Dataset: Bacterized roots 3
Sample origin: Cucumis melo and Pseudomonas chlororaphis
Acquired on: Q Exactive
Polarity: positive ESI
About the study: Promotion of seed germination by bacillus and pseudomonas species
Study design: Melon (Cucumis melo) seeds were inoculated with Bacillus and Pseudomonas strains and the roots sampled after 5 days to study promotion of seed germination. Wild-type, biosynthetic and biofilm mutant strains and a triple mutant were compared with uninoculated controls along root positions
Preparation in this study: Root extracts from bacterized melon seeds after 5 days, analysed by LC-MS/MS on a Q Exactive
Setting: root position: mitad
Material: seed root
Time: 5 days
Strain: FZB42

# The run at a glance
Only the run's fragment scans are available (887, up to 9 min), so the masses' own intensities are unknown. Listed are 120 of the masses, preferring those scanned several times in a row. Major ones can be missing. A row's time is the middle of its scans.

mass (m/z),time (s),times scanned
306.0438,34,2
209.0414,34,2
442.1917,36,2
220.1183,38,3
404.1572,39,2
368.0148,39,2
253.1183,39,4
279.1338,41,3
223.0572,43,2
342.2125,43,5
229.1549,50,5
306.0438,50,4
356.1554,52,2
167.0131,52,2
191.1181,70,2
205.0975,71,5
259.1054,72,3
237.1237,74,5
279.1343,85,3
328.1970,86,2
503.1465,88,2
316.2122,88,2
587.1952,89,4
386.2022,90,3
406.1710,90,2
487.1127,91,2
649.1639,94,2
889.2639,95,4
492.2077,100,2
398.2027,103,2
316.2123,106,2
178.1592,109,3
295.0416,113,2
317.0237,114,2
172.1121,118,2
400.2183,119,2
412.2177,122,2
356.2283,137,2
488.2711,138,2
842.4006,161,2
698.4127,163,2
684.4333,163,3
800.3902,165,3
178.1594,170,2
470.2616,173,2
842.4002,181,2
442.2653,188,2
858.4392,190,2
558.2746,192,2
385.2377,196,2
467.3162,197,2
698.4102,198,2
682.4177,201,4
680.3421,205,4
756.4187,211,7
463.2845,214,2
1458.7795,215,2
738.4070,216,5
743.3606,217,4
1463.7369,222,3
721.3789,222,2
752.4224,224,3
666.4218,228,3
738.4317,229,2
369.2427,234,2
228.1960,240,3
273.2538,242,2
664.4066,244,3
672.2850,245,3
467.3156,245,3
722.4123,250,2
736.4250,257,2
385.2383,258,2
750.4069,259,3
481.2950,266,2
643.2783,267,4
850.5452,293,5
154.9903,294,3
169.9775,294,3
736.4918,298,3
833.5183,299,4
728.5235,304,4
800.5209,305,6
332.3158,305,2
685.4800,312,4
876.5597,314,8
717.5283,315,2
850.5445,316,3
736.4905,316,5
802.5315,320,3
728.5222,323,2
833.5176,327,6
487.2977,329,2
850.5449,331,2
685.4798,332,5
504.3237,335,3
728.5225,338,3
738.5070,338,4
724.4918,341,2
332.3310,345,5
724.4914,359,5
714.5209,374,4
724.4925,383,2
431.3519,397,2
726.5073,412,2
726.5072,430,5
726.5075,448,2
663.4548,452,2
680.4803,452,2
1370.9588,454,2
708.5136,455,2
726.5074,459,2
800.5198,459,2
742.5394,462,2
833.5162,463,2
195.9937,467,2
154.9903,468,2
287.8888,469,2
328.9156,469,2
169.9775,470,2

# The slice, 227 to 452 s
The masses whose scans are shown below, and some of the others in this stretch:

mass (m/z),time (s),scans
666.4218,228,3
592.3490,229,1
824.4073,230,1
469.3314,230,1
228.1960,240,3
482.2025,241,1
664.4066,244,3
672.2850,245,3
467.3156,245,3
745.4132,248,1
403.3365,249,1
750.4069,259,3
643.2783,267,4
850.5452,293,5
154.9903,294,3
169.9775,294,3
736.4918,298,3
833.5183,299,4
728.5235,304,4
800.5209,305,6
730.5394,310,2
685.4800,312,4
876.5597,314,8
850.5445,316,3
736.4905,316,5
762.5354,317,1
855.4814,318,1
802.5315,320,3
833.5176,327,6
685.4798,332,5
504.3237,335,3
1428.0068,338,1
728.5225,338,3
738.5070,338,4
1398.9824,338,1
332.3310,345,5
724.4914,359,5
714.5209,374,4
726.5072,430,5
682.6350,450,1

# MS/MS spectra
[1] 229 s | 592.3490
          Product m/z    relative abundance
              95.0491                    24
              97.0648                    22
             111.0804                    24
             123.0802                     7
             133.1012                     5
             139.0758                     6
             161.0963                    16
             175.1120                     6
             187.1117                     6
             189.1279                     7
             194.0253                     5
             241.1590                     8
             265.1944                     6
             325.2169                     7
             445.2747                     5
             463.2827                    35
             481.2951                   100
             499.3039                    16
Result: C32H50NO9+; most likely C32H46O9 as [M+NH4]+. No structure assigned. Class: Steroids and steroid derivatives.
Ranked candidates for C32H46O9 [M+NH4]+:
  6% Cucurbitacin A, CC(=O)OC(C)(C)C=CC(=O)C(C)(O)C1C(O)CC2(C)C3CC=C4C(CC(O)C(=O)C4(C)C)C3(CO)C(=O)CC12C
  4% CC(C)(C=CC(=O)C(C)(O)C1C(O)CC2(C)C3CC=C4C(CC(O)C(=O)C4(C)C)C3(C)C(=O)CC12C)OC(=O)CO (in silico)
  90% something else
Annotated peaks:
  95.0491 = C6H7O+
  97.0648 = C6H9O+
  111.0804 = C7H11O+
  123.0802 = C8H11O+
  133.1012 = C10H13+
  139.0758 = C8H11O2+
  161.0963 = C11H13O+
  175.1120 = C12H15O+
  187.1117 = C13H15O+
  189.1279 = C13H17O+
  241.1590 = C17H21O+
  265.1944 = C20H25+
  325.2169 = C22H29O2+
  445.2747 = C30H37O3+
  463.2827 = C30H39O4+
  481.2951 = C30H41O5+
  499.3039 = C30H43O6+ (C2H7NO3 lost)

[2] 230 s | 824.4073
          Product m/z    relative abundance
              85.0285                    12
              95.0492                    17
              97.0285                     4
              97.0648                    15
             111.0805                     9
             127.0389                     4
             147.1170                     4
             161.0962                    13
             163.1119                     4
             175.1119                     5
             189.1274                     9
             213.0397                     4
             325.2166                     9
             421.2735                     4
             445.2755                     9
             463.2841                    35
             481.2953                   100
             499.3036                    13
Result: C41H62NO16+; most likely C41H58O16 as [M+NH4]+. No structure assigned. Class: Steroids and steroid derivatives.
Ranked candidates for C41H58O16 [M+NH4]+:
  21% CC(=O)OC(C)(C)C=CC(=O)C(C)(O)C1C(O)CC2(C)C3CC=C4C(CC(OC5OC(COC(=O)CC(=O)O)C(O)C(O)C5O)C(=O)C4(C)C)C3(C)C(=O)CC12C (in silico)
  79% something else
Annotated peaks:
  85.0285 = C4H5O2+
  95.0492 = C6H7O+
  97.0285 = C5H5O2+
  97.0648 = C6H9O+
  111.0805 = C7H11O+
  147.1170 = C11H15+
  161.0962 = C11H13O+
  163.1119 = C11H15O+
  175.1119 = C12H15O+
  189.1274 = C13H17O+
  325.2166 = C22H29O2+
  421.2735 = C28H37O3+
  445.2755 = C30H37O3+
  463.2841 = C30H39O4+
  481.2953 = C30H41O5+
  499.3036 = C30H43O6+

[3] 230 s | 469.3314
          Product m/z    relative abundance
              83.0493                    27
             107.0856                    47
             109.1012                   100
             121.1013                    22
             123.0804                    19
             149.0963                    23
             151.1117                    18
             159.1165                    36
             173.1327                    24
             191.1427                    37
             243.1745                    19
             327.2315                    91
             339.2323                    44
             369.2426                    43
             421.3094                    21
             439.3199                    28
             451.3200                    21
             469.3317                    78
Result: Composition C30H45O4+; not identified further.
Annotated peaks:
  83.0493 = C5H7O+
  107.0856 = C8H11+
  109.1012 = C8H13+
  121.1013 = C9H13+
  123.0804 = C8H11O+
  149.0963 = C10H13O+
  151.1117 = C10H15O+
  159.1165 = C12H15+
  173.1327 = C13H17+
  191.1427 = C13H19O+
  243.1745 = C17H23O+
  327.2315 = C22H31O2+
  339.2323 = C23H31O2+
  369.2426 = C24H33O3+
  421.3094 = C29H41O2+ (CH4O2 lost)
  439.3199 = C29H43O3+ (CH2O lost)
  451.3200 = C30H43O3+ (H2O lost)
  469.3317 = precursor

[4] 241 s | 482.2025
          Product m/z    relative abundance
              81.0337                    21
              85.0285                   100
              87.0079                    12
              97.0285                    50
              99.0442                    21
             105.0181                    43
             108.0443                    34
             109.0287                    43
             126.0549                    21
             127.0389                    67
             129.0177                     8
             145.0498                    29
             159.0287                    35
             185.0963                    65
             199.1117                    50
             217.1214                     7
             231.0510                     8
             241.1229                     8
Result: Ranked ion formulas (unconfirmed): C23H32NO10+, score 0.86. The first would be C23H28O10 as [M+NH4]+. Under C23H32NO10+: peaks explained: 241.1229 C16H17O2+, 217.1214 C14H17O2+, 199.1117 C14H15O+, 185.0963 C13H13O+, 159.0287 C6H7O5+, 145.0498 C6H9O4+, 129.0177 C5H5O4+, 127.0389 C6H7O3+, 109.0287 C6H5O2+, 105.0181 C3H5O4+, 99.0442 C5H7O2+, 97.0285 C5H5O2+, 87.0079 C3H3O3+, 85.0285 C4H5O2+, 81.0337 C5H5O+.

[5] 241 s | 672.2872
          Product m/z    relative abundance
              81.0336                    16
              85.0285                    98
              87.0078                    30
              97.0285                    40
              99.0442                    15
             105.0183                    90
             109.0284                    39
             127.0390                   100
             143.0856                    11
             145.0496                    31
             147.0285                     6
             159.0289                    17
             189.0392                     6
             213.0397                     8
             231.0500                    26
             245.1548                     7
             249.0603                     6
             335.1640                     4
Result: C31H46NO15+; most likely C31H42O15 as [M+NH4]+. No structure assigned.
Annotated peaks:
  81.0336 = C5H5O+
  85.0285 = C4H5O2+
  87.0078 = C3H3O3+
  97.0285 = C5H5O2+
  99.0442 = C5H7O2+
  105.0183 = C3H5O4+
  109.0284 = C6H5O2+
  127.0390 = C6H7O3+
  143.0856 = C11H11+
  145.0496 = C6H9O4+
  147.0285 = C5H7O5+
  159.0289 = C6H7O5+
  189.0392 = C7H9O6+
  213.0397 = C9H9O6+
  231.0500 = C9H11O7+
  249.0603 = C9H13O8+
  335.1640 = C22H23O3+

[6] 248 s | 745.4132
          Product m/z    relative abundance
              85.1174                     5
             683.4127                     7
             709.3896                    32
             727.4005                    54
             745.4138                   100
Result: Best ion formula, uncertain: C39H62NaO12+. This scan alone may not settle the call.
Annotated peaks:
  683.4127 = C38H60NaO9+ (CH2O3 lost)
  727.4005 = C39H60NaO11+ (H2O lost)
  745.4138 = precursor

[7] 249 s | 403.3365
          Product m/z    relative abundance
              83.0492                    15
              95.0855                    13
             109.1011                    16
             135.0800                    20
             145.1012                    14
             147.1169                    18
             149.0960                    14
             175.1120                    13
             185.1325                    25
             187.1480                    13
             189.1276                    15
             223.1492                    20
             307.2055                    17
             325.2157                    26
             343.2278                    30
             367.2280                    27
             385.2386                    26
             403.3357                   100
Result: Fragments with one fitting formula: 149.0960 C10H13O+, 147.1169 C11H15+, 145.1012 C11H13+, 109.1011 C8H13+, 95.0855 C7H11+, 83.0492 C5H7O+.

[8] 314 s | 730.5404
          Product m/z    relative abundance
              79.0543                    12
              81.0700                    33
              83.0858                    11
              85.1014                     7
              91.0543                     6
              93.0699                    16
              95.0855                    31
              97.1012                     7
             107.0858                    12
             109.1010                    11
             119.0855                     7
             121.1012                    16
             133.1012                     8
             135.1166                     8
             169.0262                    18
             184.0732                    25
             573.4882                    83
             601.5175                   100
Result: Best ion formula, uncertain: C40H77NO8P+.
Annotated peaks:
  79.0543 = C6H7+
  81.0700 = C6H9+
  83.0858 = C6H11+
  85.1014 = C6H13+
  91.0543 = C7H7+
  93.0699 = C7H9+
  95.0855 = C7H11+
  97.1012 = C7H13+
  107.0858 = C8H11+
  109.1010 = C8H13+
  119.0855 = C9H11+
  121.1012 = C9H13+
  133.1012 = C10H13+
  135.1166 = C10H15+
  169.0262 = C4H10O5P+
  184.0732 = C5H15NO4P+
  573.4882 = C37H65O4+
  601.5175 = C39H69O4+

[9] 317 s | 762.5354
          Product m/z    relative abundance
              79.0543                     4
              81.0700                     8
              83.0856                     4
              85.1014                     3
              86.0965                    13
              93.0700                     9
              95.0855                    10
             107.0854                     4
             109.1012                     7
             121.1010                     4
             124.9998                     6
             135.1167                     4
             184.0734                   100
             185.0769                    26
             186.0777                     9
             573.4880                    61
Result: Fragments with one fitting formula: 109.1012 C8H13+, 95.0855 C7H11+, 93.0700 C7H9+, 86.0965 C5H12N+, 81.0700 C6H9+.

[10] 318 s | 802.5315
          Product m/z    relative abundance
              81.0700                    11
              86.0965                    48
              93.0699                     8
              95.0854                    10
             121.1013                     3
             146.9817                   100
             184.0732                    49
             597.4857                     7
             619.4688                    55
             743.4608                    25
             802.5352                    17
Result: Composition C44H78NNaO8P+; not identified further. Class: Glycerophospholipids.
Annotated peaks:
  81.0700 = C6H9+
  86.0965 = C5H12N+
  93.0699 = C7H9+
  95.0854 = C7H11+
  146.9817 = C2H5NaO4P+
  743.4608 = C41H69NaO8P+ (C3H9N lost)
  802.5352 = precursor

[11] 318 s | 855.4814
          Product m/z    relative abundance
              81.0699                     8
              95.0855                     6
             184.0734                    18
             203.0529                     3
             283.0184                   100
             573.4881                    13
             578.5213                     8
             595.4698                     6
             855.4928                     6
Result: Fragments with one fitting formula: 95.0855 C7H11+, 81.0699 C6H9+.

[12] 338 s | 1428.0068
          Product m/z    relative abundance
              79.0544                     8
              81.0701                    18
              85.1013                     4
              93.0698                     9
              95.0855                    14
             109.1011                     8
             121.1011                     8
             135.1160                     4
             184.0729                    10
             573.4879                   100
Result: Composition C78H145N2O16P2+; not identified further. This ion alone may not settle the call. Some main peaks are unassigned, so the spectrum may be mixed.

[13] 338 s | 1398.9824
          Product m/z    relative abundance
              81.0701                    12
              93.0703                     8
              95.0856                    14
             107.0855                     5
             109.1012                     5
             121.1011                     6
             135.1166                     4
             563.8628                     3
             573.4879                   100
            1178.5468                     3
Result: Fragments with one fitting formula: 121.1011 C9H13+, 95.0856 C7H11+, 93.0703 C7H9+, 81.0701 C6H9+.

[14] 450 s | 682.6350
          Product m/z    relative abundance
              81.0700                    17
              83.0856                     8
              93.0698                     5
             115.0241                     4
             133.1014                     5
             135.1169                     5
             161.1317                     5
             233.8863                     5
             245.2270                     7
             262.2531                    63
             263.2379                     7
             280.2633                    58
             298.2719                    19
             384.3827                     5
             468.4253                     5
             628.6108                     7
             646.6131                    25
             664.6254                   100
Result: C42H84NO5+; most likely C42H83NO5 as [M+H]+. No structure assigned.
Annotated peaks:
  81.0700 = C6H9+
  83.0856 = C6H11+
  93.0698 = C7H9+
  133.1014 = C10H13+
  135.1169 = C10H15+
  161.1317 = C12H17+
  245.2270 = C18H29+
  262.2531 = C18H32N+
  263.2379 = C18H31O+
  280.2633 = C18H34NO+
  384.3827 = C24H50NO2+
  646.6131 = C42H80NO3+ (2 H2O lost)
  664.6254 = C42H82NO4+ (H2O lost)

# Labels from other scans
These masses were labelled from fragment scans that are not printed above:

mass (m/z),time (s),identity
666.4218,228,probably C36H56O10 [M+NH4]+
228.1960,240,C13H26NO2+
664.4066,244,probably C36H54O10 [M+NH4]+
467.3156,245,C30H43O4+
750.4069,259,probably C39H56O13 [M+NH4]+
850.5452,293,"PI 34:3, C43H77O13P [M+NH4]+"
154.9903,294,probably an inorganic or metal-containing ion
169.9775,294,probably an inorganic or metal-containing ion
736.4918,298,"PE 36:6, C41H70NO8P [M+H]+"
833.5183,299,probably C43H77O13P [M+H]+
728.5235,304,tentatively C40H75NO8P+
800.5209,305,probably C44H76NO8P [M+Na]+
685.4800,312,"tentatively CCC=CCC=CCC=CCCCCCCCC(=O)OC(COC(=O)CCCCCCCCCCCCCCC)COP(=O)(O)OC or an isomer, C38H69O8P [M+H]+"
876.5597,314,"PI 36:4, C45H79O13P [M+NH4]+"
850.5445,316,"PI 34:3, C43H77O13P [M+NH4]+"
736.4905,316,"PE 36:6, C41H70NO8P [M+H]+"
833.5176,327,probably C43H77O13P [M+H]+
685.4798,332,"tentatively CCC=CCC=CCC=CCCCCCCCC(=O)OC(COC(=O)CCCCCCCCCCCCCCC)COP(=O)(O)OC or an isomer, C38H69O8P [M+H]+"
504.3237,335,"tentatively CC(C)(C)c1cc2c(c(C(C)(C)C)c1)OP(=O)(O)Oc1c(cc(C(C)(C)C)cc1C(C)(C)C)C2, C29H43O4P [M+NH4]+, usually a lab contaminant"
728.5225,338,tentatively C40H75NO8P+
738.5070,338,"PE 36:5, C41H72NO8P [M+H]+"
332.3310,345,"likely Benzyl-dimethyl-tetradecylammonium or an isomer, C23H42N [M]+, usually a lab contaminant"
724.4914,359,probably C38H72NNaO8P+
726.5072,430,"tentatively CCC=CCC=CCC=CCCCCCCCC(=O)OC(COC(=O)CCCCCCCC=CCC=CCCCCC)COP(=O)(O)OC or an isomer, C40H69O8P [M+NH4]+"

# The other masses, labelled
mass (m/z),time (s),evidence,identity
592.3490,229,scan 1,probably C32H46O9 [M+NH4]+
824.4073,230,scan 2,probably C41H58O16 [M+NH4]+
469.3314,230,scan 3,C30H45O4+
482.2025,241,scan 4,not assigned
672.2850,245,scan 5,probably C31H42O15 [M+NH4]+
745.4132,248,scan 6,tentatively C39H62NaO12+
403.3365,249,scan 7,not assigned
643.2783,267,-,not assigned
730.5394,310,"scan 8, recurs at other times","tentatively C40H77NO8P+ (perhaps background, or a peak's tail)"
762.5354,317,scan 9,not assigned
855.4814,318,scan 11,not assigned
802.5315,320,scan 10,C44H78NNaO8P+
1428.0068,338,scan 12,probably C78H145N2O16P2+ (the spectrum may be mixed)
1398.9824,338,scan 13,not assigned
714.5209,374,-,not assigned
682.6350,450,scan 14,probably C42H83NO5 [M+H]+